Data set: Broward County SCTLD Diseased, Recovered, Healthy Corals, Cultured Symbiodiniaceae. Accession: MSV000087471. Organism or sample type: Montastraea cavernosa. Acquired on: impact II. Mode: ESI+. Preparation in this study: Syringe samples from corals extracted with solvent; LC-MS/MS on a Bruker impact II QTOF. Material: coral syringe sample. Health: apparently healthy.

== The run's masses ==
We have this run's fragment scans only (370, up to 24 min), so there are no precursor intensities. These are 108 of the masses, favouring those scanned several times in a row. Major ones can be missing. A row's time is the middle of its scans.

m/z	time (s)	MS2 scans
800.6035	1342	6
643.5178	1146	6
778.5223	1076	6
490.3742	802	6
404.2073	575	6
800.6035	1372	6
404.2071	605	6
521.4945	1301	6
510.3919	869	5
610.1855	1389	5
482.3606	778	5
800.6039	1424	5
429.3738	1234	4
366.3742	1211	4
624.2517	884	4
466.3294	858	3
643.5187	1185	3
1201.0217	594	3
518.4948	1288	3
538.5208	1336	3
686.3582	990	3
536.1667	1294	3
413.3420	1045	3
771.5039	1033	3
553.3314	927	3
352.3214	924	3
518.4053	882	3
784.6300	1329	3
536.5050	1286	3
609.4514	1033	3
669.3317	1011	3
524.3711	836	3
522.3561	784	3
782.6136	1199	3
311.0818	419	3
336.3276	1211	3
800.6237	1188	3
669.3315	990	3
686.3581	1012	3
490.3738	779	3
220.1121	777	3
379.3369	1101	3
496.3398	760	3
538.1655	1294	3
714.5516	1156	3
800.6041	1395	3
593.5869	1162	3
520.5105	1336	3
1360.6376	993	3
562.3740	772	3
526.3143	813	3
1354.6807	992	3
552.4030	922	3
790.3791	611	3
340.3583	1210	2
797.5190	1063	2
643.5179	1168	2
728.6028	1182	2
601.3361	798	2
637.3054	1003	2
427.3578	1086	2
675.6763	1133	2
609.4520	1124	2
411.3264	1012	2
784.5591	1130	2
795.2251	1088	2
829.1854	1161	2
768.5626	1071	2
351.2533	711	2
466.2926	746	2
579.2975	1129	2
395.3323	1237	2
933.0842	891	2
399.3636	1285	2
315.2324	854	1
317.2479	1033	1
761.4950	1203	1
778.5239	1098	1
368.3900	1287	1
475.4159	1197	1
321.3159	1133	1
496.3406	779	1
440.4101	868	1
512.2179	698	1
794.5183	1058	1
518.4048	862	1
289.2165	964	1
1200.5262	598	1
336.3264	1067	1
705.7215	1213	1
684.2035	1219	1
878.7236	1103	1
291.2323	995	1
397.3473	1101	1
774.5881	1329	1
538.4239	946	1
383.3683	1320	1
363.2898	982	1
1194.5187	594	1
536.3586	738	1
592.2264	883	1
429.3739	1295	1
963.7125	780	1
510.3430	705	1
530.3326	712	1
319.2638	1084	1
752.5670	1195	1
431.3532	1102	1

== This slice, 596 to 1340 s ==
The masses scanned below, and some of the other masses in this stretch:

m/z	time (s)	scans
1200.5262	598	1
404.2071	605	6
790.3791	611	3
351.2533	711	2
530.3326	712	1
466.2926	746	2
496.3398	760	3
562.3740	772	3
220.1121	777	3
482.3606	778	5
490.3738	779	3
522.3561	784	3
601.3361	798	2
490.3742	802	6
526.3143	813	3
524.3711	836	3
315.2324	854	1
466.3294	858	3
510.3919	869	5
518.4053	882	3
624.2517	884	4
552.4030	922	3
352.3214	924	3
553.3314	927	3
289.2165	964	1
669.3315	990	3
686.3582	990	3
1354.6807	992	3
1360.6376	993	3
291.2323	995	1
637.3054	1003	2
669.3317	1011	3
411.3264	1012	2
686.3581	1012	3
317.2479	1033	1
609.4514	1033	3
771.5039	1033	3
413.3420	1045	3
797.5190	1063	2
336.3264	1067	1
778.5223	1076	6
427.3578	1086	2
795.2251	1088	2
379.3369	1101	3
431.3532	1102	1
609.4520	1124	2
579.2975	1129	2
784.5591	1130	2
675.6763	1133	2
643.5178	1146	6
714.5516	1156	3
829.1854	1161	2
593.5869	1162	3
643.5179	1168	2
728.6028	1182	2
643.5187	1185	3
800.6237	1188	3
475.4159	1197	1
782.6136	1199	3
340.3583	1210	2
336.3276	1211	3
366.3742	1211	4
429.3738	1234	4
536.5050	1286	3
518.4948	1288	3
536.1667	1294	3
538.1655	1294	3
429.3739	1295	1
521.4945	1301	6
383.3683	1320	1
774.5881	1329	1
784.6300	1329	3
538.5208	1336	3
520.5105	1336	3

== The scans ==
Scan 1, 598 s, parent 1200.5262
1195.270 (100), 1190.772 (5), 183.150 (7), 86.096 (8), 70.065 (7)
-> Fragments with one fitting formula: 86.096 C5H12N+, 70.065 C4H8N+. No formula scored well. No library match.

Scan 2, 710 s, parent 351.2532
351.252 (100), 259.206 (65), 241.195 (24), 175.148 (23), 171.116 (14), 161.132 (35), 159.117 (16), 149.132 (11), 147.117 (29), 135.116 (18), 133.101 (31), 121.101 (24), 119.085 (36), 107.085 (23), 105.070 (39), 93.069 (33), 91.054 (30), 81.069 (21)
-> Ion formula C21H35O4+; adduct and structure open. Estimated probability 1.00.
Assigned peaks:
- 81.069 = C6H9+
- 91.054 = C7H7+
- 93.069 = C7H9+
- 105.070 = C8H9+
- 107.085 = C8H11+
- 119.085 = C9H11+
- 121.101 = C9H13+
- 133.101 = C10H13+
- 135.116 = C10H15+
- 147.117 = C11H15+
- 149.132 = C11H17+
- 159.117 = C12H15+ (C9H20O4 lost)
- 161.132 = C12H17+ (C9H18O4 lost)
- 171.116 = C13H15+
- 175.148 = C13H19+ (C8H16O4 lost)
- 241.195 = C18H25+
- 259.206 = C18H27O+ (C3H8O3 lost)
- 351.252 = C21H35O4+ (precursor)

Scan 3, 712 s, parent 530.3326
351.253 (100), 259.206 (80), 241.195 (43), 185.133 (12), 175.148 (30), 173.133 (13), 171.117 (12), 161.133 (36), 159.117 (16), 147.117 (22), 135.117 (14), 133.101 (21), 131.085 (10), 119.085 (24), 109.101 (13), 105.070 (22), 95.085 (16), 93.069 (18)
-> Likely formula C27H44O9 ([M+NH4]+, ion C27H48NO9+). Estimated probability 0.93.
Assigned peaks:
- 93.069 = C7H9+
- 95.085 = C7H11+
- 105.070 = C8H9+
- 109.101 = C8H13+
- 119.085 = C9H11+
- 131.085 = C10H11+
- 133.101 = C10H13+
- 135.117 = C10H15+
- 147.117 = C11H15+
- 159.117 = C12H15+
- 161.133 = C12H17+
- 171.117 = C13H15+
- 173.133 = C13H17+
- 175.148 = C13H19+
- 185.133 = C14H17+
- 241.195 = C18H25+
- 259.206 = C18H27O+
- 351.253 = C21H35O4+ (C6H13NO5 lost)

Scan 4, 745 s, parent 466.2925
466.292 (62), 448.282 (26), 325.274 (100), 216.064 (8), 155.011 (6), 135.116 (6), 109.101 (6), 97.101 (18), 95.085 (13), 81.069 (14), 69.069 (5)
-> Level 3: LPE 17:1 | C22H44NO7P | [M+H]+.
Assigned peaks:
- 69.069 = C5H9+
- 81.069 = C6H9+
- 95.085 = C7H11+
- 97.101 = C7H13+
- 109.101 = C8H13+
- 135.116 = C10H15+
- 325.274 = C20H37O3+ (C2H8NO4P lost)
- 448.282 = C22H43NO6P+ (H2O lost)
- 466.292 = C22H45NO7P+ (precursor)

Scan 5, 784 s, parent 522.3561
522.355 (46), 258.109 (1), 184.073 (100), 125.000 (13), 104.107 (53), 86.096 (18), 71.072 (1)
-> Fragments are those of a lysophosphatidylcholine. Mass fits LPC 18:1, C26H52NO7P, as [M+H]+.
Assigned peaks:
- 86.096 = C5H12N+
- 104.107 = C5H14NO+
- 125.000 = C2H6O4P+
- 184.073 = C5H15NO4P+
- 522.355 = C26H53NO7P+ (precursor)

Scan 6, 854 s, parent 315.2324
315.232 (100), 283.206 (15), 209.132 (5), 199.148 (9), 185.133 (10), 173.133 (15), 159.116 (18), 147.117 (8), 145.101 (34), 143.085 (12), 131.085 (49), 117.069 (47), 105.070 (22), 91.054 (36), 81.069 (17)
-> Ion formula C21H31O2+; adduct and structure open. Estimated probability 1.00.
Assigned peaks:
- 81.069 = C6H9+
- 91.054 = C7H7+
- 105.070 = C8H9+
- 117.069 = C9H9+ (C12H22O2 lost)
- 131.085 = C10H11+ (C11H20O2 lost)
- 143.085 = C11H11+ (C10H20O2 lost)
- 145.101 = C11H13+ (C10H18O2 lost)
- 147.117 = C11H15+ (C10H16O2 lost)
- 159.116 = C12H15+ (C9H16O2 lost)
- 173.133 = C13H17+ (C8H14O2 lost)
- 185.133 = C14H17+ (C7H14O2 lost)
- 199.148 = C15H19+ (C6H12O2 lost)
- 283.206 = C20H27O+ (CH4O lost)
- 315.232 = C21H31O2+ (precursor)

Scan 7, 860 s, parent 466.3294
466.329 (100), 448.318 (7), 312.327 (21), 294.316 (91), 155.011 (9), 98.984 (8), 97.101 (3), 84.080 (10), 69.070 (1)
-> Likely formula C23H48NO6P ([M+H]+, ion C23H49NO6P+). Estimated probability 0.95. Likely class: Glycerophospholipids.
Assigned peaks:
- 84.080 = C5H10N+
- 98.984 = H4O4P+
- 155.011 = C3H8O5P+
- 294.316 = C20H40N+ (C3H9O6P lost)
- 312.327 = C20H42NO+ (C3H7O5P lost)
- 448.318 = C23H47NO5P+ (H2O lost)
- 466.329 = C23H49NO6P+ (precursor)

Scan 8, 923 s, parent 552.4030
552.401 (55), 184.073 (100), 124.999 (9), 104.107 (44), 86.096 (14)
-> Likely formula C28H58NO7P ([M+H]+, ion C28H59NO7P+). Estimated probability 0.98.
Assigned peaks:
- 86.096 = C5H12N+
- 104.107 = C5H14NO+
- 124.999 = C2H6O4P+
- 184.073 = C5H15NO4P+
- 552.401 = C28H59NO7P+ (precursor)

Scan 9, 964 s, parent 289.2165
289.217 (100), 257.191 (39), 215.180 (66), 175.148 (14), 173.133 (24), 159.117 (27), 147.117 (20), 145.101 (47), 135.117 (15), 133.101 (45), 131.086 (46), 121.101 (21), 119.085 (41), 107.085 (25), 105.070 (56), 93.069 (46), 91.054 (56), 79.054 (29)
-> Ion formula C19H29O2+; adduct and structure open. Estimated probability 1.00.
Assigned peaks:
- 79.054 = C6H7+
- 91.054 = C7H7+ (C12H22O2 lost)
- 93.069 = C7H9+ (C12H20O2 lost)
- 105.070 = C8H9+ (C11H20O2 lost)
- 107.085 = C8H11+ (C11H18O2 lost)
- 119.085 = C9H11+ (C10H18O2 lost)
- 121.101 = C9H13+ (C10H16O2 lost)
- 131.086 = C10H11+ (C9H18O2 lost)
- 133.101 = C10H13+ (C9H16O2 lost)
- 135.117 = C10H15+ (C9H14O2 lost)
- 145.101 = C11H13+ (C8H16O2 lost)
- 147.117 = C11H15+ (C8H14O2 lost)
- 159.117 = C12H15+ (C7H14O2 lost)
- 173.133 = C13H17+ (C6H12O2 lost)
- 175.148 = C13H19+ (C6H10O2 lost)
- 215.180 = C16H23+ (C3H6O2 lost)
- 257.191 = C18H25O+ (CH4O lost)
- 289.217 = C19H29O2+ (precursor)

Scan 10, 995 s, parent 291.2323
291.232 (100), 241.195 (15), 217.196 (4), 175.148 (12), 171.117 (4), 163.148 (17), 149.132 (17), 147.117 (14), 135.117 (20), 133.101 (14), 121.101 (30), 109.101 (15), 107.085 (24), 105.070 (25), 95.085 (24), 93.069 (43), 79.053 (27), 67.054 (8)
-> Ion formula C19H31O2+; adduct and structure open. Estimated probability 1.00.
Assigned peaks:
- 67.054 = C5H7+
- 79.053 = C6H7+
- 93.069 = C7H9+ (C12H22O2 lost)
- 95.085 = C7H11+ (C12H20O2 lost)
- 105.070 = C8H9+ (C11H22O2 lost)
- 107.085 = C8H11+ (C11H20O2 lost)
- 109.101 = C8H13+ (C11H18O2 lost)
- 121.101 = C9H13+ (C10H18O2 lost)
- 133.101 = C10H13+ (C9H18O2 lost)
- 135.117 = C10H15+ (C9H16O2 lost)
- 147.117 = C11H15+ (C8H16O2 lost)
- 149.132 = C11H17+ (C8H14O2 lost)
- 163.148 = C12H19+ (C7H12O2 lost)
- 175.148 = C13H19+ (C6H12O2 lost)
- 217.196 = C16H25+ (C3H6O2 lost)
- 241.195 = C18H25+
- 291.232 = C19H31O2+ (precursor)

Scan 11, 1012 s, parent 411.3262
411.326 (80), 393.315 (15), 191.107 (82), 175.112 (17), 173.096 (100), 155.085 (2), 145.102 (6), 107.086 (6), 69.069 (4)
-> Ion formula C28H43O2+; adduct and structure open. Estimated probability 1.00. Likely class: Steroids and steroid derivatives.
Assigned peaks:
- 69.069 = C5H9+
- 107.086 = C8H11+
- 145.102 = C11H13+
- 173.096 = C12H13O+
- 175.112 = C12H15O+
- 191.107 = C12H15O2+
- 393.315 = C28H41O+ (H2O lost)
- 411.326 = C28H43O2+ (precursor)

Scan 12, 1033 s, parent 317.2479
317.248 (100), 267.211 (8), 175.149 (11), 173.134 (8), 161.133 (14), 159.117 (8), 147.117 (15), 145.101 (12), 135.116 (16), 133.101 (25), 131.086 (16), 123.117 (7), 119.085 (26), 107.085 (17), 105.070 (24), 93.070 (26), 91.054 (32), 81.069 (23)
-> Ion formula C21H33O2+; adduct and structure open. Estimated probability 1.00.
Assigned peaks:
- 81.069 = C6H9+
- 91.054 = C7H7+
- 93.070 = C7H9+
- 105.070 = C8H9+
- 107.085 = C8H11+
- 119.085 = C9H11+ (C12H22O2 lost)
- 123.117 = C9H15+ (C12H18O2 lost)
- 131.086 = C10H11+ (C11H22O2 lost)
- 133.101 = C10H13+ (C11H20O2 lost)
- 135.116 = C10H15+ (C11H18O2 lost)
- 145.101 = C11H13+ (C10H20O2 lost)
- 147.117 = C11H15+ (C10H18O2 lost)
- 159.117 = C12H15+ (C9H18O2 lost)
- 161.133 = C12H17+ (C9H16O2 lost)
- 175.149 = C13H19+ (C8H14O2 lost)
- 267.211 = C20H27+
- 317.248 = C21H33O2+ (precursor)

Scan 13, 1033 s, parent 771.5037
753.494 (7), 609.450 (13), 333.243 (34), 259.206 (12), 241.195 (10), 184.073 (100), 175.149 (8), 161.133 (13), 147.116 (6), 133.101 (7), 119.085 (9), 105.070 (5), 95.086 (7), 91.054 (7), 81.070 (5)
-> Losses from the precursor: C6H10O5 to 609.450. Fragments with one fitting formula: 161.133 C12H17+, 147.116 C11H15+, 133.101 C10H13+, 119.085 C9H11+, 95.086 C7H11+, 91.054 C7H7+, 81.070 C6H9+. No formula scored well. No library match.

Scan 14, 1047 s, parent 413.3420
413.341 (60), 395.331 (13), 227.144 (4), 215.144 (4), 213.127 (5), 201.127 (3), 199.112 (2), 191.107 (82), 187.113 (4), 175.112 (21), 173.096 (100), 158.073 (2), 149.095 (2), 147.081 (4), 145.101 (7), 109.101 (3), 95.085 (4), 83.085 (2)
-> Level 3: related to the [M+H-H2O]+ ion of Ergosterol peroxide, CC(C)C(C)C=CC(C)C1CCC2C1(C)CCC1C23C=CC2(CC(O)CCC12C)OO3, with +H2 (+2.0157 Da). That gives C28H45O2+. Reads as two more hydrogens (a reduced form). The scaffold is a hypothesis.
Assigned peaks:
- 95.085 = C7H11+
- 109.101 = C8H13+
- 145.101 = C11H13+
- 147.081 = C10H11O+
- 149.095 = C10H13O+
- 173.096 = C12H13O+
- 175.112 = C12H15O+
- 187.113 = C13H15O+
- 191.107 = C12H15O2+
- 199.112 = C14H15O+
- 201.127 = C14H17O+
- 213.127 = C15H17O+
- 215.144 = C15H19O+ (C13H26O lost)
- 227.144 = C16H19O+ (C12H26O lost)
- 395.331 = C28H43O+ (H2O lost)
- 413.341 = C28H45O2+ (precursor)

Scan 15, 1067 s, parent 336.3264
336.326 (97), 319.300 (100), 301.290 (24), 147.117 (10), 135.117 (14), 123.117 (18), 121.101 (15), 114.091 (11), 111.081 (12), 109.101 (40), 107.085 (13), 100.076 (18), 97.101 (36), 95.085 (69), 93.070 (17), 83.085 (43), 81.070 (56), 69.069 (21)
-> Likely formula C22H41NO ([M+H]+, ion C22H42NO+). Estimated probability 0.91.
Assigned peaks:
- 69.069 = C5H9+
- 81.070 = C6H9+
- 83.085 = C6H11+
- 93.070 = C7H9+
- 95.085 = C7H11+
- 97.101 = C7H13+
- 100.076 = C5H10NO+
- 107.085 = C8H11+
- 109.101 = C8H13+
- 111.081 = C7H11O+
- 114.091 = C6H12NO+
- 121.101 = C9H13+
- 123.117 = C9H15+
- 135.117 = C10H15+
- 147.117 = C11H15+
- 301.290 = C22H37+ (H2O + NH3 lost)
- 319.300 = C22H39O+ (NH3 lost)
- 336.326 = C22H42NO+ (precursor)

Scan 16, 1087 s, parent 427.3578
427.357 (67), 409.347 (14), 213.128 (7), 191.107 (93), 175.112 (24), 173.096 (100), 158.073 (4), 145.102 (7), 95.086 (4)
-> Ion formula C29H47O2+; adduct and structure open. Estimated probability 1.00.
Assigned peaks:
- 95.086 = C7H11+
- 145.102 = C11H13+
- 173.096 = C12H13O+
- 175.112 = C12H15O+
- 191.107 = C12H15O2+
- 213.128 = C15H17O+
- 409.347 = C29H45O+ (H2O lost)
- 427.357 = C29H47O2+ (precursor)

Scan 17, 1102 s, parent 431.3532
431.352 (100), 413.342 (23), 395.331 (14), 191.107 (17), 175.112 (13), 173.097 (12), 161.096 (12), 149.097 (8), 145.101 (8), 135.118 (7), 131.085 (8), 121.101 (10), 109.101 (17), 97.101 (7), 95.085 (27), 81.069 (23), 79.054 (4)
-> Ion formula C28H47O3+; adduct and structure open. Estimated probability 1.00.
Assigned peaks:
- 79.054 = C6H7+
- 81.069 = C6H9+
- 95.085 = C7H11+
- 97.101 = C7H13+
- 109.101 = C8H13+
- 121.101 = C9H13+
- 131.085 = C10H11+
- 135.118 = C10H15+
- 145.101 = C11H13+
- 149.097 = C10H13O+
- 161.096 = C11H13O+
- 173.097 = C12H13O+
- 175.112 = C12H15O+
- 191.107 = C12H15O2+
- 395.331 = C28H43O+ (2 H2O lost)
- 413.342 = C28H45O2+ (H2O lost)
- 431.352 = C28H47O3+ (precursor)

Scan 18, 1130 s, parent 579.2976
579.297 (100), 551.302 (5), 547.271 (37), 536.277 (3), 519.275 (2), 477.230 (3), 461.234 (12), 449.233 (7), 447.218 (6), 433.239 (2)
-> Likely formula C35H38N4O4 ([M+H]+, ion C35H39N4O4+). Estimated probability 0.92.
Assigned peaks:
- 433.239 = C29H29N4+ (C6H10O4 lost)
- 447.218 = C29H27N4O+ (C6H12O3 lost)
- 449.233 = C29H29N4O+ (C6H10O3 lost)
- 461.234 = C30H29N4O+ (C5H10O3 lost)
- 477.230 = C30H29N4O2+ (C5H10O2 lost)
- 519.275 = C33H35N4O2+ (C2H4O2 lost)
- 547.271 = C34H35N4O3+ (CH4O lost)
- 551.302 = C34H39N4O3+ (CO lost)
- 579.297 = C35H39N4O4+ (precursor)
Chance of each structure for C35H38N4O4 [M+H]+:
- C=Cc1c2[nH]c(c1C)C=C1NC(=C3c4[nH]c(c(C)c4C(=O)C3C(=O)OC)C=c3[nH]c(c(C)c3CC)=C2)C(CCC=O)C1C: 26%
- C=Cc1c2[nH]c(c1C)C=C1NC(=C3c4[nH]c(c(C)c4C(=O)C3C(=O)OC)C=c3[nH]c(c(C=O)c3CC)=C2)C(CCC)C1C: 7%
- C=C1C(=O)c2c(C)c3cc4nc(cc5nc(cc6[nH]c(c1c2[nH]3)C(CCC(=O)OC)C6C)C(C)=C5COC)C(C)=C4CC: 6%
- not listed: 61%

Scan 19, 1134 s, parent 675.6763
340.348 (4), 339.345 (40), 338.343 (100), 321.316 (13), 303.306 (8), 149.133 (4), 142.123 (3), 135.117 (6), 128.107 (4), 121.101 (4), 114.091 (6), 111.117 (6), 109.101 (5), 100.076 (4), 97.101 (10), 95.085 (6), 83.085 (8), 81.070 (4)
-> Ion formula C44H87N2O2+; adduct and structure open. Estimated probability 0.99.
Assigned peaks:
- 83.085 = C6H11+
- 95.085 = C7H11+
- 97.101 = C7H13+
- 100.076 = C5H10NO+
- 109.101 = C8H13+
- 111.117 = C8H15+
- 114.091 = C6H12NO+
- 121.101 = C9H13+
- 128.107 = C7H14NO+
- 135.117 = C10H15+
- 149.133 = C11H17+
- 303.306 = C22H39+
- 321.316 = C22H41O+
- 338.343 = C22H44NO+

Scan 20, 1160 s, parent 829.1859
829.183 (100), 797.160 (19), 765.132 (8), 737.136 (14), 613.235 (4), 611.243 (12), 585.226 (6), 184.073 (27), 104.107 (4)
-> Losses from the precursor: CH4O to 797.160. Fragments with one fitting formula: 104.107 C5H14NO+. No formula scored well. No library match.

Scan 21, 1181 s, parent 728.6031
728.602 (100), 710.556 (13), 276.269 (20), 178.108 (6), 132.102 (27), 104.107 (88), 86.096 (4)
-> Tentative composition C42H82NO8+.
Assigned peaks:
- 86.096 = C5H12N+
- 104.107 = C5H14NO+
- 132.102 = C6H14NO2+
- 178.108 = C7H16NO4+
- 276.269 = C19H34N+
- 728.602 = C42H82NO8+ (precursor)

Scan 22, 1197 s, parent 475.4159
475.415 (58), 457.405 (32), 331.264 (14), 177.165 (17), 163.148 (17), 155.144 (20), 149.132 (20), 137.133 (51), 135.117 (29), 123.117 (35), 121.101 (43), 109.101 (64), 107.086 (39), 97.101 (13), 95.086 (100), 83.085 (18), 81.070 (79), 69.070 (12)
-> Ion formula C31H55O3+; adduct and structure open. Estimated probability 0.98.
Assigned peaks:
- 69.070 = C5H9+
- 81.070 = C6H9+
- 83.085 = C6H11+
- 95.086 = C7H11+
- 97.101 = C7H13+
- 107.086 = C8H11+
- 109.101 = C8H13+
- 121.101 = C9H13+
- 123.117 = C9H15+
- 135.117 = C10H15+
- 137.133 = C10H17+
- 149.132 = C11H17+
- 155.144 = C10H19O+
- 163.148 = C12H19+
- 177.165 = C13H21+
- 331.264 = C22H35O2+ (C9H20O lost)
- 457.405 = C31H53O2+ (H2O lost)
- 475.415 = C31H55O3+ (precursor)

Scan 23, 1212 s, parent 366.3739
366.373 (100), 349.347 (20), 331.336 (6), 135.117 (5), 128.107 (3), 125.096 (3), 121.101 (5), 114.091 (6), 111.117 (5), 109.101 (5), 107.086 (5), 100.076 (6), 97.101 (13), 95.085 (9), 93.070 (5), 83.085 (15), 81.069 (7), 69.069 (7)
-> Ion formula C24H48NO+; adduct and structure open. Estimated probability 1.00. Likely class: Fatty Acyls.
Assigned peaks:
- 69.069 = C5H9+
- 81.069 = C6H9+
- 83.085 = C6H11+
- 93.070 = C7H9+
- 95.085 = C7H11+
- 97.101 = C7H13+
- 100.076 = C5H10NO+
- 107.086 = C8H11+
- 109.101 = C8H13+
- 111.117 = C8H15+
- 114.091 = C6H12NO+
- 121.101 = C9H13+
- 125.096 = C8H13O+
- 128.107 = C7H14NO+
- 135.117 = C10H15+
- 331.336 = C24H43+ (H2O + NH3 lost)
- 349.347 = C24H45O+ (NH3 lost)
- 366.373 = C24H48NO+ (precursor)

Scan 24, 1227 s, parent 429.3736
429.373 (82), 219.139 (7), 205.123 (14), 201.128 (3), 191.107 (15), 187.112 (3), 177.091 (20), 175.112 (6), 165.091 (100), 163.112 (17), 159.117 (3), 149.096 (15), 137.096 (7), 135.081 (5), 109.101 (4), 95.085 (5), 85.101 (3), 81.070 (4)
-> Ion formula C29H49O2+; adduct and structure open. Estimated probability 0.99.
Assigned peaks:
- 81.070 = C6H9+
- 95.085 = C7H11+
- 135.081 = C9H11O+
- 137.096 = C9H13O+
- 149.096 = C10H13O+
- 163.112 = C11H15O+
- 165.091 = C10H13O2+
- 175.112 = C12H15O+
- 177.091 = C11H13O2+
- 191.107 = C12H15O2+
- 205.123 = C13H17O2+
- 219.139 = C14H19O2+
- 429.373 = C29H49O2+ (precursor)
Chance of each structure:
- Cc1c(C)c2c(c(C)c1O)C=CC(C)(CCCC(C)CCCC(C)CCCC(C)C)O2 as [M+H]+: 12%
- Tocopherylquinone, CC1=C(C)C(=O)C(CCC(C)(O)CCCC(C)CCCC(C)CCCC(C)C)=C(C)C1=O as [M+H-H2O]+: 9%
- Cc1c(C)c2c(c(C)c1O)CCC(C)(CCCC(C)CCCC(C)CCCC(C)(C)O)O2 as [M+H-H2O]+: 4%
- 13-hydroxy-alpha-tocopherol, Cc1c(C)c2c(c(C)c1O)CCC(C)(CCCC(C)CCCC(C)CCCC(C)CO)O2 as [M+H-H2O]+: 3%
- not listed: 72%

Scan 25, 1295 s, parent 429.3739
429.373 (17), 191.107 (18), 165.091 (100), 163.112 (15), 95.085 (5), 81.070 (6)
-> Ion formula C29H49O2+; adduct and structure open. Estimated probability 0.96.
Assigned peaks:
- 81.070 = C6H9+
- 95.085 = C7H11+
- 163.112 = C11H15O+
- 165.091 = C10H13O2+
- 191.107 = C12H15O2+
- 429.373 = C29H49O2+ (precursor)

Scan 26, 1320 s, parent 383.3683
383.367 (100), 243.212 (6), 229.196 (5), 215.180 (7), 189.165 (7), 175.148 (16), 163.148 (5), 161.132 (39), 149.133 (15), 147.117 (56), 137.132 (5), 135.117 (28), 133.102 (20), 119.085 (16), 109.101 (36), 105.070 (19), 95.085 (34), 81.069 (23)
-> Ion formula C28H47+; adduct and structure open. Estimated probability 1.00.
Assigned peaks:
- 81.069 = C6H9+
- 95.085 = C7H11+
- 105.070 = C8H9+
- 109.101 = C8H13+
- 119.085 = C9H11+
- 133.102 = C10H13+
- 135.117 = C10H15+
- 137.132 = C10H17+
- 147.117 = C11H15+
- 149.133 = C11H17+
- 161.132 = C12H17+
- 163.148 = C12H19+
- 175.148 = C13H19+
- 189.165 = C14H21+ (C14H26 lost)
- 215.180 = C16H23+ (C12H24 lost)
- 229.196 = C17H25+ (C11H22 lost)
- 243.212 = C18H27+ (C10H20 lost)
- 383.367 = C28H47+ (precursor)

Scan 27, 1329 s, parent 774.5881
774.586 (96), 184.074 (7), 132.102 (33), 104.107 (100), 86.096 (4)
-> Tentative composition C46H80NO8+.
Assigned peaks:
- 104.107 = C5H14NO+
- 132.102 = C6H14NO2+
- 774.586 = C46H80NO8+ (precursor)

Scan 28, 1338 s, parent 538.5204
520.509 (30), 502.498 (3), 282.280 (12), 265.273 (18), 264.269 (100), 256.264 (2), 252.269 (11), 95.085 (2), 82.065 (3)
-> The fragments point to ceramide: Cer 18:1;O2/16:0, C34H67NO3, [M+H]+.
Assigned peaks:
- 252.269 = C17H34N+
- 264.269 = C18H34N+
- 282.280 = C18H36NO+
- 520.509 = C34H66NO2+ (H2O lost)

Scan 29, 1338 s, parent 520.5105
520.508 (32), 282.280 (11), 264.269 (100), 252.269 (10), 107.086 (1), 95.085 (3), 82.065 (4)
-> Comes out with scan 28, and the two masses fit one molecule, C34H67NO3, as [M+H]+ there and [M+H-H2O]+ here. The ion is then C34H66NO2+.
Assigned peaks:
- 252.269 = C17H34N+
- 264.269 = C18H34N+
- 282.280 = C18H36NO+
- 520.508 = C34H66NO2+ (precursor)

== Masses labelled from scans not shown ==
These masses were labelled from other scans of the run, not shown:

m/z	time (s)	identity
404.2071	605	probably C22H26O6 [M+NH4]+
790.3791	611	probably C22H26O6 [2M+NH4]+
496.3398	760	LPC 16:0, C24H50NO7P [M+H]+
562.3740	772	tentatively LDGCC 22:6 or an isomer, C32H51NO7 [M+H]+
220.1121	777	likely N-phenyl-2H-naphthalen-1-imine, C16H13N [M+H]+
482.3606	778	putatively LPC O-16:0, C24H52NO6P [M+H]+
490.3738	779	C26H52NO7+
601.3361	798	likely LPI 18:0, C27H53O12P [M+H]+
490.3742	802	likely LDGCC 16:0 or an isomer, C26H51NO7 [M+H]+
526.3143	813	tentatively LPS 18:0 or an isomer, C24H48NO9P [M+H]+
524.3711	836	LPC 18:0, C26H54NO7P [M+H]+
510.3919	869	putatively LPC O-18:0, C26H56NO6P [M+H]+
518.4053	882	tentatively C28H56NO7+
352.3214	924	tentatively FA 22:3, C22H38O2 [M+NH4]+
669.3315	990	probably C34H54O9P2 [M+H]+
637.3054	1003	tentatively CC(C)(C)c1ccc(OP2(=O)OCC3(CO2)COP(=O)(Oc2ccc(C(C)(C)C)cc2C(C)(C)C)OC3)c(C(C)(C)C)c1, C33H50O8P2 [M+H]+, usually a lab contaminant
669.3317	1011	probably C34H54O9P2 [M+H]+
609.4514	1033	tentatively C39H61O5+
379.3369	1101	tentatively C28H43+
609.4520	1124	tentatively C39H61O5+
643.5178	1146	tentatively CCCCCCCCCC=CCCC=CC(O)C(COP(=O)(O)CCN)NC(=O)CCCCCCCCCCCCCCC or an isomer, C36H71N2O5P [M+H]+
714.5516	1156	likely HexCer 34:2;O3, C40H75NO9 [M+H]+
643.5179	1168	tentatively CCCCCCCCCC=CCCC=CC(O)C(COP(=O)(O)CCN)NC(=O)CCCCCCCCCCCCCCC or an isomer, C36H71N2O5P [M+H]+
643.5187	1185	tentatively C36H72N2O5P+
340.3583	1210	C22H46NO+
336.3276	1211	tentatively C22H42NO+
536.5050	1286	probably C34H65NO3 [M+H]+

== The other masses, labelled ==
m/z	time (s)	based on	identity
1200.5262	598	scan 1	unlabelled
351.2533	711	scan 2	C21H35O4+
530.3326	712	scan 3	probably C27H44O9 [M+NH4]+
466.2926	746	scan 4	LPE 17:1, C22H44NO7P [M+H]+
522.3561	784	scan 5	LPC 18:1, C26H52NO7P [M+H]+
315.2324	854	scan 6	C21H31O2+
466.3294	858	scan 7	probably C23H48NO6P [M+H]+
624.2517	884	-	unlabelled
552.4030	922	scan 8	probably C28H58NO7P [M+H]+
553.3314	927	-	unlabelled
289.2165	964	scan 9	C19H29O2+
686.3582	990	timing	probably [M+NH4]+ of the molecule that gives 669.3315 (C34H54O9P2)
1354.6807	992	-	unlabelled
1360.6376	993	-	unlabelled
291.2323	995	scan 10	C19H31O2+
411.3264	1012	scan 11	C28H43O2+
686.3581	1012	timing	probably [M+NH4]+ of the molecule that gives 669.3317 (C34H54O9P2)
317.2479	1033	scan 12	C21H33O2+
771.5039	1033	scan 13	unlabelled
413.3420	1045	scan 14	C28H45O2+
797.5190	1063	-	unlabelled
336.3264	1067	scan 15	probably C22H41NO [M+H]+
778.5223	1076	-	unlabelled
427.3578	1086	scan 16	C29H47O2+
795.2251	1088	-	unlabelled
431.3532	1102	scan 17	C28H47O3+
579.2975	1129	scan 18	probably C35H38N4O4 [M+H]+
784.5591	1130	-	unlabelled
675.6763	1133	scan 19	C44H87N2O2+
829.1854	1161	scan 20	unlabelled
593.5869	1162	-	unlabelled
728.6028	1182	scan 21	tentatively C42H82NO8+
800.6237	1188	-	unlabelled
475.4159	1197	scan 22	C31H55O3+
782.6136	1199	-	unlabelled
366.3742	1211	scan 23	C24H48NO+
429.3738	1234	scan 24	C29H49O2+
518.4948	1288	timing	probably [M+H-H2O]+ of the molecule that gives 536.5050 (C34H65NO3)
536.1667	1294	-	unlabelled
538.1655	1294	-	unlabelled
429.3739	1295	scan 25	C29H49O2+
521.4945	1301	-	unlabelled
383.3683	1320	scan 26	C28H47+
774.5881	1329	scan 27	tentatively C46H80NO8+
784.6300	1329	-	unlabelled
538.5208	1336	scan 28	Cer 18:1;O2/16:0, C34H67NO3 [M+H]+
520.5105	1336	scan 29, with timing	probably [M+H-H2O]+ of the molecule that gives 538.5208 (Cer 18:1;O2/16:0)

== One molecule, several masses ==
- At 990 s, 2 masses probably come from one molecule, C34H54O9P2: 669.3315 [M+H]+ and 686.3582 [M+NH4]+.
- At 1011 s, 2 masses probably come from one molecule, C34H54O9P2: 669.3317 [M+H]+ and 686.3581 [M+NH4]+.
- At 1286 s, 2 masses probably come from one molecule, C34H65NO3: 536.5050 [M+H]+ and 518.4948 [M+H-H2O]+.
- At 1336 s, 2 masses probably come from one molecule, Cer 18:1;O2/16:0 (C34H67NO3): 538.5208 [M+H]+ and 520.5105 [M+H-H2O]+.